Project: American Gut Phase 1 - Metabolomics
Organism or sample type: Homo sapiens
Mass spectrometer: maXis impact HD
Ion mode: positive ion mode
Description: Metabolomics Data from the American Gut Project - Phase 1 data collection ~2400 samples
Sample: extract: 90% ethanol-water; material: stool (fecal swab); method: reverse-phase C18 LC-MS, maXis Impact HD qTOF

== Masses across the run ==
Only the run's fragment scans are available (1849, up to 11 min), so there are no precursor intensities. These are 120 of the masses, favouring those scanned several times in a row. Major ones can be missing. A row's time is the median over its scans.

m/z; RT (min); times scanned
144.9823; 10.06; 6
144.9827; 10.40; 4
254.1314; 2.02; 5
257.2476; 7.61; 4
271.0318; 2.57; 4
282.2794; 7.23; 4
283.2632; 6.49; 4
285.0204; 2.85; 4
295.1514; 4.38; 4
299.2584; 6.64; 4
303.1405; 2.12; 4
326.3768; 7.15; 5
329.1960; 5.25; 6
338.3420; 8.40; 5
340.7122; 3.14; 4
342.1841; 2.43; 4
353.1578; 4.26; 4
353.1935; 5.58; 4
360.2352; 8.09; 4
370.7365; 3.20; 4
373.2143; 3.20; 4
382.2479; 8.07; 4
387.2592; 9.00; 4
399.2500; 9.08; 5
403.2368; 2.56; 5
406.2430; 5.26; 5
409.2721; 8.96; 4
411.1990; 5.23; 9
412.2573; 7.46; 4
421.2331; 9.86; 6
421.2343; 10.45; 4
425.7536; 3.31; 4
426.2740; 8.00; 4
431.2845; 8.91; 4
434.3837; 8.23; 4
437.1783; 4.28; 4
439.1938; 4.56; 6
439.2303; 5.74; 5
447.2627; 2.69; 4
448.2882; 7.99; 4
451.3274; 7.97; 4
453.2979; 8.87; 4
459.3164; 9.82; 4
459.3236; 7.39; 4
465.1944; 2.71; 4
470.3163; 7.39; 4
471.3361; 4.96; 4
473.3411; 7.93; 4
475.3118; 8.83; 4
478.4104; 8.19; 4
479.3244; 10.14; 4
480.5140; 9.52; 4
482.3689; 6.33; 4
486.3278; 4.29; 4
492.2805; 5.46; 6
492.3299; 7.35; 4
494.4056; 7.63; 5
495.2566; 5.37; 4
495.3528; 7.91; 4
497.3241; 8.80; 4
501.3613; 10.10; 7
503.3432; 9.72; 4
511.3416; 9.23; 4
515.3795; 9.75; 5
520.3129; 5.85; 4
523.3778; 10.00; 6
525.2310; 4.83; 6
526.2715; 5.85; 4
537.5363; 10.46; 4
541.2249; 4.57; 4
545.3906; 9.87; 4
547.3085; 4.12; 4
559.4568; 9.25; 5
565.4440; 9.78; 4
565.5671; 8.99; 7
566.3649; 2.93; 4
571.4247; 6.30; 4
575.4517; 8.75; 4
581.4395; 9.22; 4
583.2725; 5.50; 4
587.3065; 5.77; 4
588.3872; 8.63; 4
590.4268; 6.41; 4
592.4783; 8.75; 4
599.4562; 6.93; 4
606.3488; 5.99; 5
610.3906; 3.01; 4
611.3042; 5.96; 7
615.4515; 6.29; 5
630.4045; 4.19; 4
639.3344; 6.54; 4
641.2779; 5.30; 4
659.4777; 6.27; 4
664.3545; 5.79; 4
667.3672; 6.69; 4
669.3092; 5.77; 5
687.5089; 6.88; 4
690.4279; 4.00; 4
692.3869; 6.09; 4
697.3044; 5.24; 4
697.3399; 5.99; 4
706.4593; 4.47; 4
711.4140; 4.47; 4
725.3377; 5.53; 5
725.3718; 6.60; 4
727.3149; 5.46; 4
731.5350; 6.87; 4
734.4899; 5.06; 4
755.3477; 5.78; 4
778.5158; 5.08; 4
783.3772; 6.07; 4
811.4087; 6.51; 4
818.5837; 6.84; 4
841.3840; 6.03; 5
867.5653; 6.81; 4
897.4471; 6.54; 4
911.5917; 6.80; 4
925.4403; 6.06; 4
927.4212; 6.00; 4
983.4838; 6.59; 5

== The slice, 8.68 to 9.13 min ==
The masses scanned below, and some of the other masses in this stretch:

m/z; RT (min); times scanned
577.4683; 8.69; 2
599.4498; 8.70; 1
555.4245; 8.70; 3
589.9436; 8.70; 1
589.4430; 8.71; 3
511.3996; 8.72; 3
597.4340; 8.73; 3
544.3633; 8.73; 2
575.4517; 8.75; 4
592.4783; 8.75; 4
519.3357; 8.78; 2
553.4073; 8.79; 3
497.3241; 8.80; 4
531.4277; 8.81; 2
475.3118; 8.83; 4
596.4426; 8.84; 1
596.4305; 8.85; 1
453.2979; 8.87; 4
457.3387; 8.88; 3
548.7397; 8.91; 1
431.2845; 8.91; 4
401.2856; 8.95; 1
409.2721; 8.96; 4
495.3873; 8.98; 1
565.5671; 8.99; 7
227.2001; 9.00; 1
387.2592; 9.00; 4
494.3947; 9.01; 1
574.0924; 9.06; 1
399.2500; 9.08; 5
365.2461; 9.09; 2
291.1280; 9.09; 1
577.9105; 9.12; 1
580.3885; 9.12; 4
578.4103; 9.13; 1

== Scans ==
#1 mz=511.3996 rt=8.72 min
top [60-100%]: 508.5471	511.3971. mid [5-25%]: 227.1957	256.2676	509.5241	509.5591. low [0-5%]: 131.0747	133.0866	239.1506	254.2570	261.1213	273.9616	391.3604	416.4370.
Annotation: Tentative composition C28H56NaO6+. A better scan would help confirm this.

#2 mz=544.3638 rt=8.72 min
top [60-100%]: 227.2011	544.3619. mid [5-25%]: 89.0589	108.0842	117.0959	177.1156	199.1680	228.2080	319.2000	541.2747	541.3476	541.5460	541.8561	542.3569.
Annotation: By mass alone: 89.0589 C4H9O2+. Formula: undetermined. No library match.

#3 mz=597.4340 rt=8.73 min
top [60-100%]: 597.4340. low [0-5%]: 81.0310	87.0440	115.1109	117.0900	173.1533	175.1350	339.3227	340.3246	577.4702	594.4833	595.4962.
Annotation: Tentative composition C32H62NaO8+. Another ion of the same compound would help confirm this.

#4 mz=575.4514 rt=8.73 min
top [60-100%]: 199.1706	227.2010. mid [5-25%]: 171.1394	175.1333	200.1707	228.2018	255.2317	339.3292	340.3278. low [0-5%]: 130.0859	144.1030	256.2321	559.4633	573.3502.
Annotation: Tentative composition C32H63O8+. A better scan would help confirm this.

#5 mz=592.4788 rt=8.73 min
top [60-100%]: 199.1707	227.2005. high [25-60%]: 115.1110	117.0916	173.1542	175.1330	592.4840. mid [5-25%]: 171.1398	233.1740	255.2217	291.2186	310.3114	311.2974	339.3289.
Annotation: By mass alone: 173.1542 C10H21O2+, 117.0916 C6H13O2+. Formula: undetermined. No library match.

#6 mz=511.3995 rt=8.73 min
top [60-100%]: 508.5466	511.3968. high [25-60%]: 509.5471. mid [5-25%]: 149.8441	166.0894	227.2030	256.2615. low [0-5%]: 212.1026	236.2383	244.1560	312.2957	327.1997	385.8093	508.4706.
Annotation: Tentative composition C28H56NaO6+. A better scan would help confirm this. Much of the strong signal is not assigned to this ion.

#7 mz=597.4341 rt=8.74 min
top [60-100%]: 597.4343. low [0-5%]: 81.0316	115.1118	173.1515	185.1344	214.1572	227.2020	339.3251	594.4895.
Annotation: Tentative composition C32H62NaO8+. Another ion of the same compound would help confirm this.

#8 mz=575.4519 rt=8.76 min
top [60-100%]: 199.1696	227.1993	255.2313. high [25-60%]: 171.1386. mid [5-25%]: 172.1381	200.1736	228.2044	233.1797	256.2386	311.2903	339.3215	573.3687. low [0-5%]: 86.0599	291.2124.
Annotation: Tentative composition C32H63O8+. Estimated probability 0.64.
Peaks: 255.2313 C16H31O2+ | 227.1993 C14H27O2+ | 199.1696 C12H23O2+ | 171.1386 C10H19O2+
Candidates for C32H62O8 [M+H]+, with the chance of each: 16% CCCCCCCCCCCCCC(=O)OCCOCCOCCOCCOCCOC(=O)CCCCCCC (in silico) | 84% other

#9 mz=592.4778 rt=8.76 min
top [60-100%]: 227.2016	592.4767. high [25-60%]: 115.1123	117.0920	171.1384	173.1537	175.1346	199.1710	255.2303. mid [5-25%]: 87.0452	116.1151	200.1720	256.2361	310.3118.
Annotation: Tentative composition C32H66NO8+. A better scan would help confirm this.

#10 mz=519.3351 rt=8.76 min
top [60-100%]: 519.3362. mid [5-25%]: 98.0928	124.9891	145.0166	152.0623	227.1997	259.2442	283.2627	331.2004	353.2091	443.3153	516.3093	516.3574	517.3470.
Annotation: Formula: undetermined. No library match.

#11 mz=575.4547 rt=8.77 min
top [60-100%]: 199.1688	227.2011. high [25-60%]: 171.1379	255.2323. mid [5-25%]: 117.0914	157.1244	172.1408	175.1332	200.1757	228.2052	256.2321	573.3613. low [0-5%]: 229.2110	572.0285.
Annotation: Tentatively CCCCCCCCCCCC(=O)OCCOCCOCCOCCOCCOC(=O)CCCCCCCCC or a related isomer (C32H62O8, [M+H]+). Estimated probability 0.68. Likely class: Glycerolipids.
Peaks: 255.2323 C16H31O2+ | 227.2011 C14H27O2+ | 199.1688 C12H23O2+ | 175.1332 C9H19O3+ | 171.1379 C10H19O2+ | 117.0914 C6H13O2+

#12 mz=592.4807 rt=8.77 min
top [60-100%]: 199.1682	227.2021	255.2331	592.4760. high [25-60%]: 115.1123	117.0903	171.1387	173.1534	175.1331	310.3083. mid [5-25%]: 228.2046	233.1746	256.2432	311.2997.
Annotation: Elutes with scan 11, and together they fit one molecule, C32H62O8, as [M+H]+ there and [M+NH4]+ here. The ion is then C32H66NO8+.
Peaks: 592.4760 C32H66NO8+ precursor | 310.3083 C20H40NO+ | 233.1746 C12H25O4+ | 199.1682 C12H23O2+ | 175.1331 C9H19O3+ | 173.1534 C10H21O2+ | 171.1387 C10H19O2+ | 117.0903 C6H13O2+ | 115.1123 C7H15O+

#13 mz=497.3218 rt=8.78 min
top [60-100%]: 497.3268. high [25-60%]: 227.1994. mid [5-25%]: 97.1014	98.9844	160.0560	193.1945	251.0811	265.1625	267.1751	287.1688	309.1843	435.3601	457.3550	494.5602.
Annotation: By mass alone: 97.1014 C7H13+. Formula: undetermined. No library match.

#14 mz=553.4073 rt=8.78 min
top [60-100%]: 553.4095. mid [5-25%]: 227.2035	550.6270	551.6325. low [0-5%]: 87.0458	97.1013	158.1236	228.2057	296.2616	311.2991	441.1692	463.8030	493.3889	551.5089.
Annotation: Tentative composition C30H58NaO7+. A better scan would help confirm this.

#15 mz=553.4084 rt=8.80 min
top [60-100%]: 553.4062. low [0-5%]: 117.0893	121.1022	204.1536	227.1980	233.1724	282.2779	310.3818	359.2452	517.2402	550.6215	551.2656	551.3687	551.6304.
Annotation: Tentative composition C30H58NaO7+. A better scan would help confirm this.

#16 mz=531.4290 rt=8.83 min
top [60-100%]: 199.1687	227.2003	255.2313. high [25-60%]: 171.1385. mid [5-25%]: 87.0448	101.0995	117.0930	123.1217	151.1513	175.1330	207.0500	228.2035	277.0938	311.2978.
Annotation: Tentative composition C30H59O7+. A better scan would help confirm this. Estimated probability 0.87.
Peaks: 255.2313 C16H31O2+ | 227.2003 C14H27O2+ | 207.0500 C7H11O7+ | 199.1687 C12H23O2+ | 175.1330 C9H19O3+ | 171.1385 C10H19O2+ | 87.0448 C4H7O2+

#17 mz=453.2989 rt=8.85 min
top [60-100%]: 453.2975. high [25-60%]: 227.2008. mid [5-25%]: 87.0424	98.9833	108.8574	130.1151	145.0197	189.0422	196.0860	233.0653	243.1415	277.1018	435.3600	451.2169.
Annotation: Formula: undetermined. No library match.

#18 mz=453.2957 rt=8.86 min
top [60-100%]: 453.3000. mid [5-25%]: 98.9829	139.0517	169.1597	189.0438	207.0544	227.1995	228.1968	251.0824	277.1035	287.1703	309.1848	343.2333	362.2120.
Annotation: Formula: undetermined. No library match.

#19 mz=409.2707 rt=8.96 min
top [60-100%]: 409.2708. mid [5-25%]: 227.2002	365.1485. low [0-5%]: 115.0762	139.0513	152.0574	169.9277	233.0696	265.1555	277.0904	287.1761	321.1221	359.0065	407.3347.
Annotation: Formula: undetermined. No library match.

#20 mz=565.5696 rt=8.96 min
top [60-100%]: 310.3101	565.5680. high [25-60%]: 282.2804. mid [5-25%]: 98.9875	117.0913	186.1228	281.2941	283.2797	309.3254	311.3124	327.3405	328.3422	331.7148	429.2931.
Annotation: Tentatively N-[2-(hexadecanoylamino)ethyl]octadecanamide, CCCCCCCCCCCCCCCCCC(=O)NCCNC(=O)CCCCCCCCCCCCCCC or a related isomer (C36H72N2O2, [M+H]+). A better scan would help confirm this. Estimated probability 0.68.
Peaks: 565.5680 C36H73N2O2+ precursor | 310.3101 C20H40NO+ | 309.3254 C20H41N2+ | 281.2941 C18H37N2+ | 117.0913 C6H13O2+

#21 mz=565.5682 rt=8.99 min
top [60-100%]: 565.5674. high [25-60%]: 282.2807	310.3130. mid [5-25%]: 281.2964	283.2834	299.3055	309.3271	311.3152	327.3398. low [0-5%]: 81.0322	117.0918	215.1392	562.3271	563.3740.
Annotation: The ion is C36H73N2O2+. A better scan would help confirm this.

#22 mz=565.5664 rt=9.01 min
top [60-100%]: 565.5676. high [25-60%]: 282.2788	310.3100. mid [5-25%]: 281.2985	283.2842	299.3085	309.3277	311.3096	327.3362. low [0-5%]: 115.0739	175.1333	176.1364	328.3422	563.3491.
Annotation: [M+H]+ of C36H72N2O2; probably N-[2-(hexadecanoylamino)ethyl]octadecanamide, CCCCCCCCCCCCCCCCCC(=O)NCCNC(=O)CCCCCCCCCCCCCCC or a near isomer. A better scan would help confirm this. Estimated probability 0.74.
Peaks: 565.5676 C36H73N2O2+ precursor | 327.3362 C20H43N2O+ | 310.3100 C20H40NO+ | 309.3277 C20H41N2+ | 282.2788 C18H36NO+

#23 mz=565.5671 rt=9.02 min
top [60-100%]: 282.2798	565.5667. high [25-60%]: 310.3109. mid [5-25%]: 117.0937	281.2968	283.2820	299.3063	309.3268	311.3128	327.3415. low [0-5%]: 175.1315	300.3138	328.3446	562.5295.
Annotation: [M+H]+ of C36H72N2O2; probably N-[2-(hexadecanoylamino)ethyl]octadecanamide, CCCCCCCCCCCCCCCCCC(=O)NCCNC(=O)CCCCCCCCCCCCCCC or a near isomer. Estimated probability 0.72.
Peaks: 565.5667 C36H73N2O2+ precursor | 310.3109 C20H40NO+ | 309.3268 C20H41N2+ | 299.3063 C18H39N2O+ | 282.2798 C18H36NO+

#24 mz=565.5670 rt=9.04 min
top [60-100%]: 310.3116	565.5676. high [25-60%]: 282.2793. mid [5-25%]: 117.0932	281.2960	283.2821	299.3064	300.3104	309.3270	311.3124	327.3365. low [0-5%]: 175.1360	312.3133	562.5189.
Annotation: [M+H]+ of C36H72N2O2; probably N-[2-(hexadecanoylamino)ethyl]octadecanamide, CCCCCCCCCCCCCCCCCC(=O)NCCNC(=O)CCCCCCCCCCCCCCC or a near isomer. Estimated probability 0.73.
Peaks: 565.5676 C36H73N2O2+ precursor | 327.3365 C20H43N2O+ | 310.3116 C20H40NO+ | 309.3270 C20H41N2+ | 299.3064 C18H39N2O+ | 282.2793 C18H36NO+ | 281.2960 C18H37N2+

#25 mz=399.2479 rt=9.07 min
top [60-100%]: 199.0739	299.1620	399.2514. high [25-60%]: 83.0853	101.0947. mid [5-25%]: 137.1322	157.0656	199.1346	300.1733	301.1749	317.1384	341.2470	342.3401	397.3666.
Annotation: The ion is C18H40O7P+. A better scan would help confirm this.

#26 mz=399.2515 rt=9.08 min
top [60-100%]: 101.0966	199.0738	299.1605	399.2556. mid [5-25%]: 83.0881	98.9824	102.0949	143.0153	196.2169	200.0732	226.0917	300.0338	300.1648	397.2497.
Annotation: By mass alone: 101.0966 C6H13O+. Formula: undetermined. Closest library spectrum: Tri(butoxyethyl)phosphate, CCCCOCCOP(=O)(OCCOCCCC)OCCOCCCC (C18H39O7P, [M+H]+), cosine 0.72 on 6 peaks; too weak to name it.

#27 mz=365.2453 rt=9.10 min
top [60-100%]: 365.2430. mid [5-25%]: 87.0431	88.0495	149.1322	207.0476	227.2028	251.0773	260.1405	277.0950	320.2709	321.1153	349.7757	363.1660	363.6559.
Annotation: By mass alone: 149.1322 C11H17+, 87.0431 C4H7O2+. Formula: undetermined. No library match.

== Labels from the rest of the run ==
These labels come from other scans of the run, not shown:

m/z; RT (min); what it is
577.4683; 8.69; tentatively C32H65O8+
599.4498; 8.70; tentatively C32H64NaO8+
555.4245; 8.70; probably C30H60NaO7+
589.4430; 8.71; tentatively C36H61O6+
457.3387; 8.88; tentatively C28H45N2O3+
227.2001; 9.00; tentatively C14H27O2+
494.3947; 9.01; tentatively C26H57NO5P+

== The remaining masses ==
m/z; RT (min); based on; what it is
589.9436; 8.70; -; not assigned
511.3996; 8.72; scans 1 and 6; tentatively C28H56NaO6+
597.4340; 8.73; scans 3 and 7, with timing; probably [M+Na]+ of the molecule that gives 575.4517 (C32H62O8), usually a lab contaminant
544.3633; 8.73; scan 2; not assigned
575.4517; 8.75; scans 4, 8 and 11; tentatively CCCCCCCCCCCC(=O)OCCOCCOCCOCCOCCOC(=O)CCCCCCCCC or an isomer, C32H62O8 [M+H]+, usually a lab contaminant
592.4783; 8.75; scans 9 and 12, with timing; probably [M+NH4]+ of the molecule that gives 575.4517 (C32H62O8), usually a lab contaminant
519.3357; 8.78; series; likely an ethoxylated polymer, in a series 44.026 Da apart in neutral mass
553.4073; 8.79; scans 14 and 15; tentatively C30H58NaO7+
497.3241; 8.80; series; likely an ethoxylated polymer, in a series 44.026 Da apart in neutral mass
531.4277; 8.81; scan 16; tentatively C30H59O7+
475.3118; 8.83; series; likely an ethoxylated polymer, in a series 44.026 Da apart in neutral mass
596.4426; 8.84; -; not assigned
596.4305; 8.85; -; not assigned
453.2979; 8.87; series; likely an ethoxylated polymer, in a series 44.026 Da apart in neutral mass
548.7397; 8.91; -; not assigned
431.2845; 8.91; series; likely an ethoxylated polymer, in a series 44.026 Da apart in neutral mass
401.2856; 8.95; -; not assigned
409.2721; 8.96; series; likely an ethoxylated polymer, in a series 44.026 Da apart in neutral mass
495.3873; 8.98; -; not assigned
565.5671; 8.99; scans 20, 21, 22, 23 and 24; likely N-[2-(hexadecanoylamino)ethyl]octadecanamide or an isomer, C36H72N2O2 [M+H]+, usually a lab contaminant
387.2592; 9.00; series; likely an ethoxylated polymer, in a series 44.026 Da apart in neutral mass
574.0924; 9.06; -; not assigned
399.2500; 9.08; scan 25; probably C18H40O7P+
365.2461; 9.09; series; likely an ethoxylated polymer, in a series 44.026 Da apart in neutral mass
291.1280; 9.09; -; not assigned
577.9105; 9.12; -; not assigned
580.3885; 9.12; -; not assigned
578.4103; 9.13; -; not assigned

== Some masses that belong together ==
- At 8.75 min, 3 masses probably come from one molecule, tentatively CCCCCCCCCCCC(=O)OCCOCCOCCOCCOCCOC(=O)CCCCCCCCC or an isomer (C32H62O8), usually a lab contaminant: 575.4517 [M+H]+, 597.4340 [M+Na]+ and 592.4783 [M+NH4]+.